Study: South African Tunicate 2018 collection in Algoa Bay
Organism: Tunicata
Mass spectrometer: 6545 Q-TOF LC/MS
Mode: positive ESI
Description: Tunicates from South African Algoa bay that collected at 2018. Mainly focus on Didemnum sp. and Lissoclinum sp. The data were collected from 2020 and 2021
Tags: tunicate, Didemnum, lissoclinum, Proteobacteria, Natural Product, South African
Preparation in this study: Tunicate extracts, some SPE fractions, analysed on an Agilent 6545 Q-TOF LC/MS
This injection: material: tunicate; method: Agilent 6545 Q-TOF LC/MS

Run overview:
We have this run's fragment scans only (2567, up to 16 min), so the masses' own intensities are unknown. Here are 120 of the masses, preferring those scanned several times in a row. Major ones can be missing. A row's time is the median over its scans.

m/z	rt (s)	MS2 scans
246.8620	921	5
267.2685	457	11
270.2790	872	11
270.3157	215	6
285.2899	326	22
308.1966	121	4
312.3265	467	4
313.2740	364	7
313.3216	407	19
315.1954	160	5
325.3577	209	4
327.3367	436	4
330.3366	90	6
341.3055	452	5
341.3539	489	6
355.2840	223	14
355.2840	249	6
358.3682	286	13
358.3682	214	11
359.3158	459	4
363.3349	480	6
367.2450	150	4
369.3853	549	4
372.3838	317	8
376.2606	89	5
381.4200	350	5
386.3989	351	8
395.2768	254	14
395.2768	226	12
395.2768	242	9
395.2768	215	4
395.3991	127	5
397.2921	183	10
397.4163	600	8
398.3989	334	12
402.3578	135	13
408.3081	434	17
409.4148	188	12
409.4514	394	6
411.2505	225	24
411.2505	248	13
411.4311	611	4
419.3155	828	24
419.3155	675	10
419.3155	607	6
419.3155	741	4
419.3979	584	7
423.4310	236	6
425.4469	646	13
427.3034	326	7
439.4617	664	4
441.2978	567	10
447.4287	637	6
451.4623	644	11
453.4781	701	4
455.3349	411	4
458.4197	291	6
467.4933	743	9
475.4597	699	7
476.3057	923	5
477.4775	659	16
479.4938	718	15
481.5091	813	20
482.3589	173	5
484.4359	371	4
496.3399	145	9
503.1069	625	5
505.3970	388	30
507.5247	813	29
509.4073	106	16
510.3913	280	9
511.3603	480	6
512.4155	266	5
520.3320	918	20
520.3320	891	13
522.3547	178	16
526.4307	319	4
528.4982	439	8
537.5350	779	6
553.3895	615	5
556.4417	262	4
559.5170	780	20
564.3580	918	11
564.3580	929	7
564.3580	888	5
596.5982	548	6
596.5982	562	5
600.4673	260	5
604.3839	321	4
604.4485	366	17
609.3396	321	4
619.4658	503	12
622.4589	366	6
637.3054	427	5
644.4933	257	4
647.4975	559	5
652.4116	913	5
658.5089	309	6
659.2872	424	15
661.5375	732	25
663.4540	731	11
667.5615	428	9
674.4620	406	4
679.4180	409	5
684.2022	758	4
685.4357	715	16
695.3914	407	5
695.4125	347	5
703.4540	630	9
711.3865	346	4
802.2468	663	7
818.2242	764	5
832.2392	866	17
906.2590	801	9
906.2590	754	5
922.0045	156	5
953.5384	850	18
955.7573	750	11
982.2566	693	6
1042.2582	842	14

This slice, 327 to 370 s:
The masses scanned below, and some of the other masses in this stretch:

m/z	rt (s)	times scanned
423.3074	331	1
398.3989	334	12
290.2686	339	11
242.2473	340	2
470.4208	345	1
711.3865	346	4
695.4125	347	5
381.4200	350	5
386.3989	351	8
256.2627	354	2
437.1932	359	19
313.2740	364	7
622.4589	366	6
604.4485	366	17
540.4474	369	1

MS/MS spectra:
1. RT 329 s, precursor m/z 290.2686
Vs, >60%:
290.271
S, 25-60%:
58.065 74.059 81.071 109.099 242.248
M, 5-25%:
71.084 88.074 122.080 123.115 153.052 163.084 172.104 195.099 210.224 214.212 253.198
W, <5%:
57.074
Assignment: By mass alone: 74.059 C3H8NO+, 58.065 C3H8N+. Formula: undetermined. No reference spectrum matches.

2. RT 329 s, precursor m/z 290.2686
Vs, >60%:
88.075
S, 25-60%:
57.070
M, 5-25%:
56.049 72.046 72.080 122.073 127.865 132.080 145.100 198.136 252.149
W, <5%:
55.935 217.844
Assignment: Ion C16H36NO3+, likely [M+H]+ of C16H35NO3; structure open. Confidence 0.81.
Possible structures (probability):
- hydroxyhexadecanoate, CCCCCCCCCCCCCCC(O)C(=O)O as [M+NH4]+: 17%
- 1-[bis(2-hydroxyethyl)amino]dodecan-2-ol, CCCCCCCCCCC(O)CN(CCO)CCO as [M+H]+: 4%
- other: 79%
Assigned peaks:
- 56.049 = C3H6N+
- 57.070 = C4H9+
- 72.080 = C4H10N+
- 88.075 = C4H10NO+

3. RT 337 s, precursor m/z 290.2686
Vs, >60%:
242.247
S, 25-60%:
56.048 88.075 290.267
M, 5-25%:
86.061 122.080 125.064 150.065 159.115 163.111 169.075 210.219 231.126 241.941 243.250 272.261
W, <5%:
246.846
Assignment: Ion C16H36NO3+, likely [M+H]+ of C16H35NO3; structure open.

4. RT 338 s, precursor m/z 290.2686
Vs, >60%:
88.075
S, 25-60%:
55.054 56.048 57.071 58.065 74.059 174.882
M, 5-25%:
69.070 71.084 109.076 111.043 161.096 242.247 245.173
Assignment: Composition C16H36NO3+; not identified further. A better scan would help confirm this.

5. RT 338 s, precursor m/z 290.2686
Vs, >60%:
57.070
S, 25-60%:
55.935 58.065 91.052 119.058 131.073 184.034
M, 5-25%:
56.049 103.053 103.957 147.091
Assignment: Ion C16H36NO3+, likely [M+H]+ of C16H35NO3; structure open.

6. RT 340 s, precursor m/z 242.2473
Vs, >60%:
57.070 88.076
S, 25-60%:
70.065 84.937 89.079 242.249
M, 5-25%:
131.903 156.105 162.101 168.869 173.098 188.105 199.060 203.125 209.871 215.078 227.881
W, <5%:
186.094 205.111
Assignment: Ion C15H32NO+, likely [M+H]+ of C15H31NO; structure open. Confidence 0.72.
Assigned peaks:
- 57.070 = C4H9+
- 70.065 = C4H8N+
- 88.076 = C4H10NO+
- 242.249 = C15H32NO+ (precursor)

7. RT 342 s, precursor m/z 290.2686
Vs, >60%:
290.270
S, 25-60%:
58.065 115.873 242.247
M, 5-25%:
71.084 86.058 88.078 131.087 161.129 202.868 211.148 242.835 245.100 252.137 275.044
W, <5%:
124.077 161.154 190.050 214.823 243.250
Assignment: Best ion formula, uncertain: C16H36NO3+.

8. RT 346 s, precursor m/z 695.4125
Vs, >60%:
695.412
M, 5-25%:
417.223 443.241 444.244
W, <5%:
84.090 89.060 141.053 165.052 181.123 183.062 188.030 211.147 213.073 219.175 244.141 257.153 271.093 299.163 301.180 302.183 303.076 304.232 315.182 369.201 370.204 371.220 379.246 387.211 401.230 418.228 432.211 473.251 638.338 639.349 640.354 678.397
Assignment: Ion C39H60NaO9+, likely [M+Na]+ of C39H60O9; structure open. Confidence 0.89. Class: Benzene and substituted derivatives.
Assigned peaks:
- 165.052 = C7H10NaO3+
- 183.062 = C7H12NaO4+
- 211.147 = C16H19+
- 213.073 = C8H14NaO5+
- 219.175 = C15H23O+
- 271.093 = C14H16NaO4+
- 301.180 = C19H25O3+
- 369.201 = C21H30NaO4+
- 417.223 = C22H34NaO6+
- 639.349 = C35H52NaO9+ (loss of C4H8)
- 695.412 = C39H60NaO9+ (precursor)

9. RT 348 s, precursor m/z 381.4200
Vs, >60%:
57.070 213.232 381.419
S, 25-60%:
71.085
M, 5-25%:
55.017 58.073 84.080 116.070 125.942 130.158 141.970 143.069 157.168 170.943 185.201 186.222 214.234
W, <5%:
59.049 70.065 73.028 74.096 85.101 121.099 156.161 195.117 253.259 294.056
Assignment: Best ion formula, uncertain: C25H53N2+. A better scan would help confirm this. Confidence 0.72.
Assigned peaks:
- 57.070 = C4H9+
- 71.085 = C5H11+
- 84.080 = C5H10N+
- 185.201 = C11H25N2+
- 186.222 = C12H28N+
- 213.232 = C13H29N2+
- 381.419 = C25H53N2+ (precursor)

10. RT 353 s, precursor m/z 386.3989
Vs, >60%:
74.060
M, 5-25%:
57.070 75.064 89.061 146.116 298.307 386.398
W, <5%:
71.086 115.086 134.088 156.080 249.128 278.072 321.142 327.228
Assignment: Best ion formula, uncertain: C24H52NO2+. Confidence 0.65.
Assigned peaks:
- 57.070 = C4H9+
- 74.060 = C3H8NO+
- 386.398 = C24H52NO2+ (precursor)

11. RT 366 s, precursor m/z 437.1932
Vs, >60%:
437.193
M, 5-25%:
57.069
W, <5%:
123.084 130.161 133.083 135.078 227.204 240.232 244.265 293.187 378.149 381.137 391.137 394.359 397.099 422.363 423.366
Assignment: Best ion formula, uncertain: C24H30NaO6+. A better scan would help confirm this.

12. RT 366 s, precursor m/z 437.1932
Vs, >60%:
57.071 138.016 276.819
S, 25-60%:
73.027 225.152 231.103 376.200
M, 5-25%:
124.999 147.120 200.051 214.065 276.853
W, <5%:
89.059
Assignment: Best ion formula, uncertain: C24H30NaO6+. A better scan would help confirm this. Confidence 0.79.
Assigned peaks:
- 57.071 = C4H9+
- 73.027 = C3H5O2+
- 376.200 = C23H29NaO3+•

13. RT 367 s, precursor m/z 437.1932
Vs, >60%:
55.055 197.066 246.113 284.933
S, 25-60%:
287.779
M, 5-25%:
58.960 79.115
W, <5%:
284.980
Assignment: Best ion formula, uncertain: C24H30NaO6+. A better scan would help confirm this. Much of the strong signal is not assigned to this ion.

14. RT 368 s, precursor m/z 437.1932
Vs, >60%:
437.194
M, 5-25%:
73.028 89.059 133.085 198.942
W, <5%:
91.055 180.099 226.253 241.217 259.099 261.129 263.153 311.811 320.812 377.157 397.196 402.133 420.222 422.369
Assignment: Best ion formula, uncertain: C24H30NaO6+. A better scan would help confirm this. Confidence 0.77.
Assigned peaks:
- 73.028 = C3H5O2+
- 91.055 = C7H7+
- 261.129 = C10H22NaO6+
- 437.194 = C24H30NaO6+ (precursor)

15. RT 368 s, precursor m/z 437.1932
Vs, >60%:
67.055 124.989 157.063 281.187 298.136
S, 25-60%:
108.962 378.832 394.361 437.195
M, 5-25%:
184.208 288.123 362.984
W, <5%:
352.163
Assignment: Best ion formula, uncertain: C24H30NaO6+. A better scan would help confirm this.

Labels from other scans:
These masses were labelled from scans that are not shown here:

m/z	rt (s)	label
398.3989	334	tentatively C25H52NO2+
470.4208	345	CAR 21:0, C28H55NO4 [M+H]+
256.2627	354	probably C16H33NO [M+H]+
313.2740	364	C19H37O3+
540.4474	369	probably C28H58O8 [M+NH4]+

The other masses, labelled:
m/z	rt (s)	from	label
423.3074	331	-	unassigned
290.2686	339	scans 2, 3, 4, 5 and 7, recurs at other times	probably C16H35NO3 [M+H]+ (perhaps background, or a peak's tail)
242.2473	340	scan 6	probably C15H31NO [M+H]+
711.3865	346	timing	probably [M+K]+ of the molecule that gives 695.4125 (C39H60O9)
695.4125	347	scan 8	probably C39H60O9 [M+Na]+
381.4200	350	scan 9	tentatively C25H53N2+
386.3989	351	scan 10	tentatively C24H52NO2+
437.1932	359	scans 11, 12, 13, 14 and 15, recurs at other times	tentatively C24H30NaO6+ (perhaps background, or a peak's tail)
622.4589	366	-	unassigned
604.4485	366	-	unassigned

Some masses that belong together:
- At 347 s, 2 masses probably come from one molecule, C39H60O9: 695.4125 [M+Na]+ and 711.3865 [M+K]+.